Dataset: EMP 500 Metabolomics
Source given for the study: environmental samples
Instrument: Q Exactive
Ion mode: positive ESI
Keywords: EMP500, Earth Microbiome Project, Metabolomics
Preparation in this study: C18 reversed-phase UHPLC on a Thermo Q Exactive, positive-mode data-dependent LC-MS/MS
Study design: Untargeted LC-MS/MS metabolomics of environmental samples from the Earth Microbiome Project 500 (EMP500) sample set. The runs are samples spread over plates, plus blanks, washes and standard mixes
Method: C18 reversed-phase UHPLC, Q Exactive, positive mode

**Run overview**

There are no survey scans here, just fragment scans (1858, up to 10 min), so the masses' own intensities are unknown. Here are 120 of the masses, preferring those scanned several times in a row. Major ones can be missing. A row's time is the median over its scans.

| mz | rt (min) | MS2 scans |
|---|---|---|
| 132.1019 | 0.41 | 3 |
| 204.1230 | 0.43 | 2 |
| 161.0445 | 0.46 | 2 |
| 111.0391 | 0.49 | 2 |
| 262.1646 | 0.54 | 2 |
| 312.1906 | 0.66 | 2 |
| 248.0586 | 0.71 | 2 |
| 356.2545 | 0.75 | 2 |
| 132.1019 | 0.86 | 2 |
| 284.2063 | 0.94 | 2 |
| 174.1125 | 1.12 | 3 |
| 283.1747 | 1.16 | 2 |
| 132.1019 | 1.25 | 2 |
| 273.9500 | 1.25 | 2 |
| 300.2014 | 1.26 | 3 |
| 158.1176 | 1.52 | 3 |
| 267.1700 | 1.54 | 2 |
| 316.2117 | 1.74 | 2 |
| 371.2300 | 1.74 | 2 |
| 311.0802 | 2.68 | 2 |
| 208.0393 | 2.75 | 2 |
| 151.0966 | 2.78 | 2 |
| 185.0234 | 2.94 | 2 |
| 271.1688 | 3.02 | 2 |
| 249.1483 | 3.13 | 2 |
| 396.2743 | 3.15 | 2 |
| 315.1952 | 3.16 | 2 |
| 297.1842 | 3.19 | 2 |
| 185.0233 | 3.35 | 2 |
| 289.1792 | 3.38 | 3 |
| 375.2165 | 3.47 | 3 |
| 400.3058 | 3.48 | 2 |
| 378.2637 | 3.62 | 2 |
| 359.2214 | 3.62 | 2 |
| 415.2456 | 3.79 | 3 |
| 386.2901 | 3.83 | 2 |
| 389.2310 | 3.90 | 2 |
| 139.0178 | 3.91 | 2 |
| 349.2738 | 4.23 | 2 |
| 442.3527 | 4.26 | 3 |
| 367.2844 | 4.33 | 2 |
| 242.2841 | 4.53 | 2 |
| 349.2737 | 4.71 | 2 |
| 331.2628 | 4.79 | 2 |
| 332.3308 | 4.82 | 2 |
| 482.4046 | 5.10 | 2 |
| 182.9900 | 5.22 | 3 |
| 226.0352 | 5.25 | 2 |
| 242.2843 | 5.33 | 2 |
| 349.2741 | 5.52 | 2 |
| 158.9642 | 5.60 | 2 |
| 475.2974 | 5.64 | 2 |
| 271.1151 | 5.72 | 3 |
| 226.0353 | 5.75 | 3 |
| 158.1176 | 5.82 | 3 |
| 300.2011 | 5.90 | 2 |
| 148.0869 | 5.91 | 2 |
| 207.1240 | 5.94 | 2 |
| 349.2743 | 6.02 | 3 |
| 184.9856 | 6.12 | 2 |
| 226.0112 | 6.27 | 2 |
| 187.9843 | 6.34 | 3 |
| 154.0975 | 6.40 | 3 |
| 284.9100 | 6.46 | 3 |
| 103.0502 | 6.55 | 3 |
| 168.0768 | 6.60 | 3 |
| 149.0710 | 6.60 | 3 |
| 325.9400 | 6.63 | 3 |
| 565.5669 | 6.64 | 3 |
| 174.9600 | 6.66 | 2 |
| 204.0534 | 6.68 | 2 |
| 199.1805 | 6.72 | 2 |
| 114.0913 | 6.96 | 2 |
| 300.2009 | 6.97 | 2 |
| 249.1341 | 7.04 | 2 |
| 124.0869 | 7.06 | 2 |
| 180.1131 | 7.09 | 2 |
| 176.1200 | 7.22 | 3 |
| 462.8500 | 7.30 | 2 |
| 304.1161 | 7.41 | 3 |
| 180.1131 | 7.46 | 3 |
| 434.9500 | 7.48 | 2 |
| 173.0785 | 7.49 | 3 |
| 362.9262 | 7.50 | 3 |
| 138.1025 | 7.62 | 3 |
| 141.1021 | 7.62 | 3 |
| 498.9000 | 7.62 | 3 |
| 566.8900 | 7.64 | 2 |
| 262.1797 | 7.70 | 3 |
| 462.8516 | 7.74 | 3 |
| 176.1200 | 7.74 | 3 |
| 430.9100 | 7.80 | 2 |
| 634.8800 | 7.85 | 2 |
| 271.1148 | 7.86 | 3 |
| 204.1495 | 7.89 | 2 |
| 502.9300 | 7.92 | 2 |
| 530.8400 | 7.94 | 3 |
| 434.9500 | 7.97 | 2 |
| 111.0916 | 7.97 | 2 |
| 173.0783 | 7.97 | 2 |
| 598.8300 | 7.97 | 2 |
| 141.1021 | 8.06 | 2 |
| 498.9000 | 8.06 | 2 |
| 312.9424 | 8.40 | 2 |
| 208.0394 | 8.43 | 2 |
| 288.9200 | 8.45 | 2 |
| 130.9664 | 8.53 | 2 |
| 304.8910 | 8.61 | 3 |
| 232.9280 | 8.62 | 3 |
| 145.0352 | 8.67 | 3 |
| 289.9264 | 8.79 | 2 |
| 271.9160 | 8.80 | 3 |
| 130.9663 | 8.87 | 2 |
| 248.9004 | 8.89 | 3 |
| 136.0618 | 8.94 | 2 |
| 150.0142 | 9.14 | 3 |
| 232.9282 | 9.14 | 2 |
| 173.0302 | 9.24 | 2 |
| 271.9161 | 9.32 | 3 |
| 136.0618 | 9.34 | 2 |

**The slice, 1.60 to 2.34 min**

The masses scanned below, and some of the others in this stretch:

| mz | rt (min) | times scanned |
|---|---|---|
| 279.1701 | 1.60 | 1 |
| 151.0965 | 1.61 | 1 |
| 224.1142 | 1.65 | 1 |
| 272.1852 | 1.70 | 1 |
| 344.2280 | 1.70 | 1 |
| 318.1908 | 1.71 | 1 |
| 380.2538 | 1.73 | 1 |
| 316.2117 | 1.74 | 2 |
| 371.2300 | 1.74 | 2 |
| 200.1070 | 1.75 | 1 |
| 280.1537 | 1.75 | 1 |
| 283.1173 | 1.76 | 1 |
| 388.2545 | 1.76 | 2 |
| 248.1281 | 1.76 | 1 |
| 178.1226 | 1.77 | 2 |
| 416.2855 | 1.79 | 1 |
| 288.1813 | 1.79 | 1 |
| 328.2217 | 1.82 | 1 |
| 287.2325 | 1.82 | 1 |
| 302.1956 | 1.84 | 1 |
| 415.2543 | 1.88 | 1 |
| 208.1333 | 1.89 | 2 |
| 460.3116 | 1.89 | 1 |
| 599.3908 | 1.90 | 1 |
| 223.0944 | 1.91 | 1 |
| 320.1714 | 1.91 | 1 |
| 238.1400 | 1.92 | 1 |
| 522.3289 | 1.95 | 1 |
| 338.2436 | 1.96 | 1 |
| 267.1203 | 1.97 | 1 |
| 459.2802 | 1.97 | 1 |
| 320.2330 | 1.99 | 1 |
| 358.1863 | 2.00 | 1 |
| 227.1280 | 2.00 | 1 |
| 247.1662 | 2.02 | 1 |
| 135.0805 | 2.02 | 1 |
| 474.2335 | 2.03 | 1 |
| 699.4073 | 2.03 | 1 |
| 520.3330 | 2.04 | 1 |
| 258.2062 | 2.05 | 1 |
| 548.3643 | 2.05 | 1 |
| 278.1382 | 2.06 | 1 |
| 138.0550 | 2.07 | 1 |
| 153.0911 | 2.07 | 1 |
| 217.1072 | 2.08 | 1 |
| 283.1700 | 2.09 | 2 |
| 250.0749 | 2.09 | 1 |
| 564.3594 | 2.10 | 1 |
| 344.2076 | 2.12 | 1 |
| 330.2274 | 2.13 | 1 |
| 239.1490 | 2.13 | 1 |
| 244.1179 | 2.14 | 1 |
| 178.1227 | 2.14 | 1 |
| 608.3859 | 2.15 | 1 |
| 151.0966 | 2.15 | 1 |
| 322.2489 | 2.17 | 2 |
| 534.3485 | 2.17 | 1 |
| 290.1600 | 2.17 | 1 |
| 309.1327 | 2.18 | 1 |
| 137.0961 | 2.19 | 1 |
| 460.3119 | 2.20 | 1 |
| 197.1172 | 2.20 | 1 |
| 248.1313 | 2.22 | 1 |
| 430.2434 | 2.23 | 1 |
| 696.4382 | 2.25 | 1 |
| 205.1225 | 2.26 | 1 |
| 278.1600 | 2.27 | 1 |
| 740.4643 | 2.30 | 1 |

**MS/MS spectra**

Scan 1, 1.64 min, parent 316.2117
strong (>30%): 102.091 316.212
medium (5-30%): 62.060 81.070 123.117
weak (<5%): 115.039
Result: C16H30NO5+; most likely C16H29NO5 as [M+H]+. No structure assigned. Confidence 0.91. Likely class: Fatty Acyls.
Assigned peaks: m/z 316.212 precursor; m/z 123.117 C9H15+ loss of C7H15NO5; m/z 115.039 C5H7O3+; m/z 102.091 C5H12NO+; m/z 81.070 C6H9+; m/z 62.060 C2H8NO+
Candidates for C16H29NO5 [M+H]+, with the chance of each: COC(=O)CCC(=O)OCCN1C(C)(C)CC(O)CC1(C)C: 11%; CC1(C)CC(OC(=O)CCCC(=O)O)CC(C)(C)N1CCO (in silico): 3%; COC(=O)CCC(=O)OC1CC(C)(C)N(CCO)C(C)(C)C1 (in silico): 3%; other: 83%

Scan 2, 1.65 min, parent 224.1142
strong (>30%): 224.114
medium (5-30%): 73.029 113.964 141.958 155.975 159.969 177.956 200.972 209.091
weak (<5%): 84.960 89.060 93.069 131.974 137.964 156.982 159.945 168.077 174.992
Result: C8H18NO6+; most likely C8H14O6 as [M+NH4]+. No structure assigned.

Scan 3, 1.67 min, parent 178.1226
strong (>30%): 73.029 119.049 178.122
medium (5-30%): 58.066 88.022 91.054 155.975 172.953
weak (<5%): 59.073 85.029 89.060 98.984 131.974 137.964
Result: The ion is C11H16NO+. Confidence 1.00.
Assigned peaks: m/z 178.122 precursor; m/z 119.049 C8H7O+ loss of C3H9N; m/z 91.054 C7H7+ loss of C4H9NO; m/z 58.066 C3H8N+ loss of C8H8O
Candidates for C11H16NO [M]+, with the chance of each: trimethyl(phenacyl)azanium, C[N+](C)(C)CC(=O)c1ccccc1: 40%; (2-formylphenyl)methyl-trimethylazanium, C[N+](C)(C)Cc1ccccc1C=O: 14%; (3-formylphenyl)methyl-trimethylazanium, C[N+](C)(C)Cc1cccc(C=O)c1: 10%; (4-formylphenyl)methyl-trimethylazanium, C[N+](C)(C)Cc1ccc(C=O)cc1: 3%; other: 33%

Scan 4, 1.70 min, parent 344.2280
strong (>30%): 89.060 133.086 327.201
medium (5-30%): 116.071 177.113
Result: C14H30O8, seen as [M+NH4]+; assigned to heptaethylene glycol, OCCOCCOCCOCCOCCOCCOCCO. Confidence 0.95. Likely class: Organooxygen compounds.
Assigned peaks: m/z 327.201 C14H31O8+ loss of NH3; m/z 133.086 C6H13O3+ (*CCOCCOCCO); m/z 89.060 C4H9O2+ (*CCOCCO)
Candidates for C14H30O8 [M+NH4]+, with the chance of each: heptaethylene glycol, OCCOCCOCCOCCOCCOCCOCCO: 95%; other: 5%

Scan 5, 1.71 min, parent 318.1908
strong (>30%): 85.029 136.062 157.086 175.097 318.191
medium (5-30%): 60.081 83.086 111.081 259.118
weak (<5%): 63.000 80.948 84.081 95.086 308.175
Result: [M+H]+ of CAR 8:1;O2, C15H27NO6 (rule-based lipid annotation).
Assigned peaks: m/z 318.191 precursor; m/z 259.118 C12H19O6+ loss of C3H9N; m/z 175.097 C8H15O4+ loss of C7H13NO2; m/z 157.086 C8H13O3+ loss of C7H15NO3; m/z 111.081 C7H11O+; m/z 95.086 C7H11+; m/z 85.029 C4H5O2+; m/z 84.081 C5H10N+; m/z 83.086 C6H11+; m/z 60.081 C3H10N+

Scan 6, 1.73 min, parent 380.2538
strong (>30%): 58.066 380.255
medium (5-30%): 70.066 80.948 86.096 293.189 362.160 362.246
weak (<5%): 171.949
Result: Tentative formulas, best first: C20H34N3O4+ 0.86; C18H39NO5P+ 0.11. Top candidate: [M+H]+ of C20H33N3O4. Under C20H34N3O4+: fragment formulas: 86.096 C5H12N+, 70.066 C4H8N+, 58.066 C3H8N+.

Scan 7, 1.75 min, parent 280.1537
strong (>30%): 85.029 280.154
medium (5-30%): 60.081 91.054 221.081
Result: [M]+, C15H22NO4, C[N+](C)(C)CC(CC(=O)O)OC(=O)Cc1ccccc1, Phenylacetyl-carnitine [level 2].
Assigned peaks: m/z 280.154 precursor; m/z 221.081 C12H13O4+ (*CC(CC(=O)O)OC(=O)Cc1ccccc1); m/z 91.054 C7H7+ benzyl/tropylium; m/z 85.029 C4H5O2+ acylcarnitine marker; m/z 60.081 C3H10N+ protonated trimethylamine

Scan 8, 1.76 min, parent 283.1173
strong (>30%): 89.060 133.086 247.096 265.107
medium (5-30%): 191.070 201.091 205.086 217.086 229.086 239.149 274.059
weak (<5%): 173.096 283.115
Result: C14H19O6+; most likely C14H18O6 as [M+H]+. No structure assigned. Confidence 0.97.
Assigned peaks: m/z 283.115 precursor; m/z 265.107 C14H17O5+ loss of H2O; m/z 247.096 C14H15O4+ loss of 2 H2O; m/z 229.086 C14H13O3+ loss of 3 H2O; m/z 217.086 C13H13O3+; m/z 205.086 C12H13O3+ loss of C2H6O3; m/z 201.091 C13H13O2+; m/z 191.070 C11H11O3+ loss of C3H8O3; m/z 173.096 C12H13O+ loss of C2H6O5; m/z 133.086 C6H13O3+ loss of C8H6O3; m/z 89.060 C4H9O2+ loss of C10H10O4
Candidates for C14H18O6 [M+H]+, with the chance of each: 2-benzyl-4,5,6,7-tetrahydroxyhept-2-enoic acid, O=C(O)C(=CC(O)C(O)C(O)CO)Cc1ccccc1: 9%; 4-oxo-4-[4-(1,2,4-trihydroxybutyl)phenyl]butanoic acid, O=C(O)CCC(=O)c1ccc(C(O)C(O)CCO)cc1: 3%; other: 88%

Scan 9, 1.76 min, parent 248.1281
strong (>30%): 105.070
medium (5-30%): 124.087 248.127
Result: Best ion formula, uncertain: C14H18NO3+. Confidence 0.54.
Assigned peaks: m/z 248.127 precursor; m/z 105.070 C8H9+ loss of C6H9NO3

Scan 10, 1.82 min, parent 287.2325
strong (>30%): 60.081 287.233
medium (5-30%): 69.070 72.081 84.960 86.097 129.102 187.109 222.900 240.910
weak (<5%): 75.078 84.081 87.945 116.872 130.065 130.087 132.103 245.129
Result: By mass alone: 132.103 C6H14NO2+, 130.087 C6H12NO2+, 86.097 C5H12N+, 84.081 C5H10N+, 72.081 C4H10N+, 69.070 C5H9+, 60.081 C3H10N+.

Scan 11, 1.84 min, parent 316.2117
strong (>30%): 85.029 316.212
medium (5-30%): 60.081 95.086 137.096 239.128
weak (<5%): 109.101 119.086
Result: acylcarnitine; CAR 9:1;O; C16H29NO5; [M+H]+.
Assigned peaks: m/z 316.212 precursor; m/z 239.128 C13H19O4+; m/z 137.096 C9H13O+ loss of C7H17NO4; m/z 119.086 C9H11+; m/z 109.101 C8H13+; m/z 95.086 C7H11+; m/z 85.029 C4H5O2+; m/z 60.081 C3H10N+

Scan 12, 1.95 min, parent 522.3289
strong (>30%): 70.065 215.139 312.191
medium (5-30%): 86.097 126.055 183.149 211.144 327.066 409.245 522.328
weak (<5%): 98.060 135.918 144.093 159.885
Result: C26H44N5O6+; most likely C26H43N5O6 as [M+H]+. No structure assigned. Confidence 0.96. Likely class: Polypeptides.
Assigned peaks: m/z 522.328 precursor; m/z 409.245 C20H33N4O5+ loss of C6H11NO; m/z 312.191 C15H26N3O4+; m/z 215.139 C10H19N2O3+; m/z 211.144 C11H19N2O2+; m/z 183.149 C10H19N2O+; m/z 126.055 C6H8NO2+; m/z 98.060 C5H8NO+; m/z 86.097 C5H12N+; m/z 70.065 C4H8N+

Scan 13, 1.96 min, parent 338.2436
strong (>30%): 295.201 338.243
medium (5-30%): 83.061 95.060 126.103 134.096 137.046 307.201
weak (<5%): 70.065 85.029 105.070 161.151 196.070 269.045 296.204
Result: Tentative formulas, best first: C18H32N3O3+ 0.87. Top candidate: [M+H]+ of C18H31N3O3. Under C18H32N3O3+: fragments: 307.201 C17H27N2O3+, 295.201 C16H27N2O3+, 134.096 C9H12N+, 126.103 C6H12N3+, 105.070 C8H9+, 95.060 C5H7N2+, 85.029 C4H5O2+, 83.061 C4H7N2+, 70.065 C4H8N+. Mass differences fit CH5N to 307.201.

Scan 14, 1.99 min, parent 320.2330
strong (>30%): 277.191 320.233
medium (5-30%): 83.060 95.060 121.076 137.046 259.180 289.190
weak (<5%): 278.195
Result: Best ion formula, uncertain: C18H30N3O2+. Confidence 0.61.
Assigned peaks: m/z 320.233 precursor; m/z 289.190 C17H25N2O2+ loss of CH5N; m/z 277.191 C16H25N2O2+ loss of C2H5N; m/z 259.180 C16H23N2O+ loss of C2H7NO; m/z 121.076 C7H9N2+ loss of C11H21NO2; m/z 95.060 C5H7N2+; m/z 83.060 C4H7N2+

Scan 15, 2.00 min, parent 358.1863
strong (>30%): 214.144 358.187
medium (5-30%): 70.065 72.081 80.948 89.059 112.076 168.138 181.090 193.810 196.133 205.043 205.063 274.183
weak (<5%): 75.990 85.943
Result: Tentative formulas, best first: C17H28NO7+ 0.48. Mass differences fit C6H10O5 to 196.133. By mass alone: 89.059 C4H9O2+, 72.081 C4H10N+, 70.065 C4H8N+.

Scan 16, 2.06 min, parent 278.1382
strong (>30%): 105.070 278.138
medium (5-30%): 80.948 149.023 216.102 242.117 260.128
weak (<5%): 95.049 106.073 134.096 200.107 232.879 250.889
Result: The ion is C15H20NO4+. Confidence 0.95.
Assigned peaks: m/z 278.138 precursor; m/z 260.128 C15H18NO3+ loss of H2O; m/z 242.117 C15H16NO2+ loss of 2 H2O; m/z 216.102 C13H14NO2+ loss of C2H6O2; m/z 200.107 C13H14NO+ loss of C2H6O3; m/z 149.023 C8H5O3+ loss of C7H15NO; m/z 134.096 C9H12N+ loss of C6H8O4; m/z 105.070 C8H9+ loss of C7H11NO4; m/z 95.049 C6H7O+ loss of C9H13NO3

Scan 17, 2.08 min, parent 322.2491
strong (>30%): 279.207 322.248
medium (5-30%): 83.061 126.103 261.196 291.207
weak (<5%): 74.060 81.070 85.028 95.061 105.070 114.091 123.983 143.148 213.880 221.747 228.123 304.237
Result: Best ion formula, uncertain: C18H32N3O2+. Confidence 0.67.
Assigned peaks: m/z 322.248 precursor; m/z 304.237 C18H30N3O+ loss of H2O; m/z 291.207 C17H27N2O2+ loss of CH5N; m/z 279.207 C16H27N2O2+ loss of C2H5N; m/z 261.196 C16H25N2O+ loss of C2H7NO; m/z 126.103 C6H12N3+ loss of C12H20O2; m/z 114.091 C6H12NO+; m/z 105.070 C8H9+; m/z 95.061 C5H7N2+; m/z 85.028 C4H5O2+; m/z 83.061 C4H7N2+; m/z 81.070 C6H9+; m/z 74.060 C3H8NO+

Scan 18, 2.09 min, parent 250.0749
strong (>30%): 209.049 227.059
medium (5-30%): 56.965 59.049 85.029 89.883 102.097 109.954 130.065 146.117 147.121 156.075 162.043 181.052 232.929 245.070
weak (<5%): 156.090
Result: By mass alone: 130.065 C9H8N+, 85.029 C4H5O2+, 59.049 C3H7O+.

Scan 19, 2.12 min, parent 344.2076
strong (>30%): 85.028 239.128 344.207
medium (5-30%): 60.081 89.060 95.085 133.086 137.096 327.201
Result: CAR 10:2;O2, C17H29NO6, [M+H]+; acylcarnitine by its class-specific fragments.
Assigned peaks: m/z 344.207 precursor; m/z 239.128 C13H19O4+ loss of C4H11NO2; m/z 137.096 C9H13O+; m/z 133.086 C6H13O3+; m/z 95.085 C7H11+; m/z 89.060 C4H9O2+; m/z 85.028 C4H5O2+; m/z 60.081 C3H10N+

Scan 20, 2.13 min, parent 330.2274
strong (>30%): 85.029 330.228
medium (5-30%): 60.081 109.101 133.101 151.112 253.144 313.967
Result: Lipid: CAR 10:1;O (C17H31NO5, [M+H]+).
Assigned peaks: m/z 330.228 precursor; m/z 253.144 C14H21O4+; m/z 151.112 C10H15O+ loss of C7H17NO4; m/z 133.101 C10H13+; m/z 109.101 C8H13+; m/z 85.029 C4H5O2+; m/z 60.081 C3H10N+

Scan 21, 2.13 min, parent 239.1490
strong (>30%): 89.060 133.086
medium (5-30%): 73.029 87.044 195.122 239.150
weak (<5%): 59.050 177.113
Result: The ion is C10H23O6+. Confidence 1.00. Likely class: Organooxygen compounds.
Assigned peaks: m/z 239.150 precursor; m/z 195.122 C8H19O5+ loss of C2H4O; m/z 177.113 C8H17O4+ loss of C2H6O2; m/z 133.086 C6H13O3+ loss of C4H10O3; m/z 89.060 C4H9O2+ loss of C6H14O4; m/z 87.044 C4H7O2+; m/z 73.029 C3H5O2+; m/z 59.050 C3H7O+ loss of C7H16O5

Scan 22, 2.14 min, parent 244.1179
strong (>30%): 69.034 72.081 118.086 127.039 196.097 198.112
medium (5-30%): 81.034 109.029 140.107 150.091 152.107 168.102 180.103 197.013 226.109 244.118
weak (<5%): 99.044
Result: C11H18NO5+; most likely C11H17NO5 as [M+H]+. No structure assigned. Confidence 0.94. Likely class: Carboxylic acids and derivatives.
Assigned peaks: m/z 244.118 precursor; m/z 226.109 C11H16NO4+ loss of H2O; m/z 198.112 C10H16NO3+ loss of CH2O2; m/z 196.097 C10H14NO3+ loss of CH4O2; m/z 180.103 C10H14NO2+ loss of CH2O2 + H2O; m/z 168.102 C9H14NO2+ loss of C2H4O3; m/z 152.107 C9H14NO+ loss of C2H4O4; m/z 150.091 C9H12NO+ loss of C2H6O4; m/z 140.107 C8H14NO+ loss of C3H4O4; m/z 127.039 C6H7O3+ loss of C5H11NO2; m/z 118.086 C5H12NO2+ loss of C6H6O3; m/z 109.029 C6H5O2+ loss of C5H13NO3; m/z 99.044 C5H7O2+ loss of C6H11NO3; m/z 81.034 C5H5O+ loss of C6H13NO4; m/z 72.081 C4H10N+ loss of C7H8O5; m/z 69.034 C4H5O+ loss of C7H13NO4
Candidates for C11H17NO5 [M+H]+, with the chance of each: CC(C)C(NC(=O)CC=CCC(=O)O)C(=O)O (in silico): 7%; CC(=CC(=O)NC(C(=O)O)C(C)C)CC(=O)O (in silico): 5%; CC(C)C(NC(=O)C=CC(=O)CCO)C(=O)O (in silico): 4%; other: 84%

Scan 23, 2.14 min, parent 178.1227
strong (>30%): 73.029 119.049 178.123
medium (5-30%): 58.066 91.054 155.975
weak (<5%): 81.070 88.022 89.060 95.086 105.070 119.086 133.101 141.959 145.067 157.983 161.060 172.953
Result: The ion is C11H16NO+. Confidence 1.00.
Assigned peaks: m/z 178.123 precursor; m/z 133.101 C10H13+ loss of CH3NO; m/z 119.086 C9H11+ loss of C2H5NO; m/z 119.049 C8H7O+ loss of C3H9N; m/z 105.070 C8H9+ loss of C3H7NO; m/z 95.086 C7H11+ loss of C4H5NO; m/z 91.054 C7H7+ loss of C4H9NO; m/z 81.070 C6H9+ loss of C5H7NO; m/z 58.066 C3H8N+ loss of C8H8O
Candidates for C11H16NO [M]+, with the chance of each: trimethyl(phenacyl)azanium, C[N+](C)(C)CC(=O)c1ccccc1: 40%; (2-formylphenyl)methyl-trimethylazanium, C[N+](C)(C)Cc1ccccc1C=O: 14%; (3-formylphenyl)methyl-trimethylazanium, C[N+](C)(C)Cc1cccc(C=O)c1: 10%; (4-formylphenyl)methyl-trimethylazanium, C[N+](C)(C)Cc1ccc(C=O)cc1: 3%; other: 33%

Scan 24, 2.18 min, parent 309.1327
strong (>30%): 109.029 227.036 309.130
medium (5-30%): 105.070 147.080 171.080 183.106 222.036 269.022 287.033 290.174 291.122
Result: Mass differences fit H2O to 291.122, C6H10O5 to 147.080. By mass alone: 109.029 C6H5O2+, 105.070 C8H9+.

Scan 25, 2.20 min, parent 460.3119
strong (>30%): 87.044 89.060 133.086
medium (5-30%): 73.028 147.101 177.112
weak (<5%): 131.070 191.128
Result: C20H46NO10+; most likely C20H42O10 as [M+NH4]+. No structure assigned. Confidence 0.97. Likely class: Organooxygen compounds.
Assigned peaks: m/z 191.128 C9H19O4+; m/z 177.112 C8H17O4+; m/z 147.101 C7H15O3+; m/z 133.086 C6H13O3+; m/z 131.070 C6H11O3+; m/z 89.060 C4H9O2+; m/z 87.044 C4H7O2+; m/z 73.028 C3H5O2+
Candidates for C20H42O10 [M+NH4]+, with the chance of each: OCCOCCOCCOCCOCCCCOCCOCCOCCOCCO: 48%; PEG-10EO, CCOCCOCCOCCOCCOCCOCCOCCOCCOCCO: 8%; other: 44%

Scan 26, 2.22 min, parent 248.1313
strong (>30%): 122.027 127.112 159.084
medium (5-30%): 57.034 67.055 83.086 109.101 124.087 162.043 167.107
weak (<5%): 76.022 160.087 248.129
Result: C11H22NO3S+; most likely C11H21NO3S as [M+H]+. No structure assigned. Confidence 0.97. Likely class: Carboxylic acids and derivatives.
Assigned peaks: m/z 248.129 precursor; m/z 167.107 C10H15O2+; m/z 159.084 C8H15OS+ loss of C3H7NO2; m/z 127.112 C8H15O+ loss of C3H7NO2S; m/z 122.027 C3H8NO2S+ loss of C8H14O; m/z 109.101 C8H13+ loss of C3H9NO3S; m/z 83.086 C6H11+ loss of C5H11NO3S; m/z 76.022 C2H6NS+ loss of C9H16O3; m/z 67.055 C5H7+ loss of C6H15NO3S; m/z 57.034 C3H5O+ loss of C8H17NO2S
Candidates for C11H21NO3S [M+H]+, with the chance of each: CCCCCC(=O)CCSCC(N)C(=O)O (in silico): 10%; other: 90%

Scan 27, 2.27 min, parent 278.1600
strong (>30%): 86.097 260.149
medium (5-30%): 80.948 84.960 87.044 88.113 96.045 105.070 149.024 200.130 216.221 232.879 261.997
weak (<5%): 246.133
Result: The ion is C12H24NO6+. A better scan would help confirm this. Confidence 0.94.
Assigned peaks: m/z 260.149 C12H22NO5+ loss of H2O; m/z 246.133 C11H20NO5+ loss of CH4O; m/z 149.024 C8H5O3+; m/z 105.070 C8H9+; m/z 87.044 C4H7O2+ loss of C8H17NO4

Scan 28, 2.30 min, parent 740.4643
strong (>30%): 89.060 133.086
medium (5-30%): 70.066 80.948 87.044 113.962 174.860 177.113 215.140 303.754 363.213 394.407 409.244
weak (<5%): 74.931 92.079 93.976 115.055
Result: The ion is C32H70NO17+. Confidence 0.91. Likely class: Organooxygen compounds.
Assigned peaks: m/z 363.213 C28H27+; m/z 177.113 C8H17O4+; m/z 133.086 C6H13O3+; m/z 115.055 C9H7+; m/z 89.060 C4H9O2+; m/z 87.044 C4H7O2+

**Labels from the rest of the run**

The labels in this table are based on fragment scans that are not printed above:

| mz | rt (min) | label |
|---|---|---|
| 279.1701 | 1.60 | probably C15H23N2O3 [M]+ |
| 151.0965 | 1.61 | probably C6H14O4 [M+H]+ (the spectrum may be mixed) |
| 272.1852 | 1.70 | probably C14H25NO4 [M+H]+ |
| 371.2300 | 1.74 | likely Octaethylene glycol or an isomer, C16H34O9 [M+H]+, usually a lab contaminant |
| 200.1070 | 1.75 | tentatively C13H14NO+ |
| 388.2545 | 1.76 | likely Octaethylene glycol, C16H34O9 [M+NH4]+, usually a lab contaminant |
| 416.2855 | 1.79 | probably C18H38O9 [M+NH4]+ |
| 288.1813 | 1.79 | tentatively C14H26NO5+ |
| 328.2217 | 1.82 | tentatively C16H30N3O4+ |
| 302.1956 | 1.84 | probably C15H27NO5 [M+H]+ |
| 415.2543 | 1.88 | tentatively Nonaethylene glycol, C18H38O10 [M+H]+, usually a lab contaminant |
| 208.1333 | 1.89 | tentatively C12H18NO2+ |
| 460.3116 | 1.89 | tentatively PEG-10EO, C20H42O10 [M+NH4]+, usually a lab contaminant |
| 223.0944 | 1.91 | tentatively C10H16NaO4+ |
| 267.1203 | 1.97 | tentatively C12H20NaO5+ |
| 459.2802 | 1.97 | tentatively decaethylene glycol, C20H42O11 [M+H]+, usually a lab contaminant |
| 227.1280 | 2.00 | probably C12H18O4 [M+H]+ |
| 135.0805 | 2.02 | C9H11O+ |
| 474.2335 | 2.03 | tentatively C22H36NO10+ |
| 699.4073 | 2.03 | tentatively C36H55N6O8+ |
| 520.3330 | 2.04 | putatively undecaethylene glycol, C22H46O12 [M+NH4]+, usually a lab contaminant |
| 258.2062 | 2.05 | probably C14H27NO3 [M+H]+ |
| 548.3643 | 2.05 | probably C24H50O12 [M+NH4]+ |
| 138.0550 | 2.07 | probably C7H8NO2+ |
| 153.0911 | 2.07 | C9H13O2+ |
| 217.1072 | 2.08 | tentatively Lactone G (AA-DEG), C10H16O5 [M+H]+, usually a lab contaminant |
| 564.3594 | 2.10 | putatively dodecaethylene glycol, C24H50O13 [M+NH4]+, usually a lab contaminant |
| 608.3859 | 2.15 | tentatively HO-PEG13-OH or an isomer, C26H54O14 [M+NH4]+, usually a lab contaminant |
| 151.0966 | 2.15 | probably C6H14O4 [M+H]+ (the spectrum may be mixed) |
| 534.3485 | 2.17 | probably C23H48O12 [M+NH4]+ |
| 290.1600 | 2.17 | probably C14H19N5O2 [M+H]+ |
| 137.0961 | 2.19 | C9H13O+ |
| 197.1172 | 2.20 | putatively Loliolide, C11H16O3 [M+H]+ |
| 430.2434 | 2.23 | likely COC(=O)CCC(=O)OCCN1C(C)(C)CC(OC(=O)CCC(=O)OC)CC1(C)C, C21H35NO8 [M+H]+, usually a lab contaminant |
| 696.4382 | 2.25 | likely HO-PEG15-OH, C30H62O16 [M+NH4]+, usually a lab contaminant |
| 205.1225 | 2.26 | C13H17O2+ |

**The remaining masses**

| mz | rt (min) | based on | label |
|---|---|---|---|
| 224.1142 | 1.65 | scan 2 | probably C8H14O6 [M+NH4]+ |
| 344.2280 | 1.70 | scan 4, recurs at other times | heptaethylene glycol, C14H30O8 [M+NH4]+, usually a lab contaminant (perhaps background, or a peak's tail) |
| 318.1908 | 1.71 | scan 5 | CAR 8:1;O2, C15H27NO6 [M+H]+ |
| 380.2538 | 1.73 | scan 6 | unlabelled |
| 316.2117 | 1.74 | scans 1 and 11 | CAR 9:1;O, C16H29NO5 [M+H]+ |
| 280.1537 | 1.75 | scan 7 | putatively Phenylacetyl-carnitine, C15H22NO4 [M]+ |
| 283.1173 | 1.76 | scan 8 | probably C14H18O6 [M+H]+ |
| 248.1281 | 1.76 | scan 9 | tentatively C14H18NO3+ |
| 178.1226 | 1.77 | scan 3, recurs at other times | C11H16NO+ (perhaps background, or a peak's tail) |
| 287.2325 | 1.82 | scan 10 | unlabelled |
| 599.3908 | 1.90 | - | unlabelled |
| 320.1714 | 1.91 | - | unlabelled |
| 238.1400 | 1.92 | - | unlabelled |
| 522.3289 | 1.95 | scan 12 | probably C26H43N5O6 [M+H]+ |
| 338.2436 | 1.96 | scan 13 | unlabelled |
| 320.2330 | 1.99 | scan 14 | tentatively C18H30N3O2+ |
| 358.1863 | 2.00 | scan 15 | unlabelled |
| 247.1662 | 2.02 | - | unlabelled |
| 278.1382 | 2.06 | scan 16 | C15H20NO4+ |
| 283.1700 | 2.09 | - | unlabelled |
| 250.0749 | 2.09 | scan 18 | unlabelled |
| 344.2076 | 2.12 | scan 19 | CAR 10:2;O2, C17H29NO6 [M+H]+ |
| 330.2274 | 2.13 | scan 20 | CAR 10:1;O, C17H31NO5 [M+H]+ |
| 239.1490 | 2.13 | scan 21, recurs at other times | C10H23O6+ (perhaps background, or a peak's tail) |
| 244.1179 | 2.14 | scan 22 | probably C11H17NO5 [M+H]+ |
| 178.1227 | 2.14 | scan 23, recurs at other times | C11H16NO+ (perhaps background, or a peak's tail) |
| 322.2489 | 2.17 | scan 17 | tentatively C18H32N3O2+ |
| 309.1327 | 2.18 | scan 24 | unlabelled |
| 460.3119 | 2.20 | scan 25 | probably C20H42O10 [M+NH4]+ |
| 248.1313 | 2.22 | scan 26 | probably C11H21NO3S [M+H]+ |
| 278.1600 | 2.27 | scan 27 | probably C12H24NO6+ |
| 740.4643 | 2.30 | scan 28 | C32H70NO17+, in a PEG-type series, so probably a contaminant |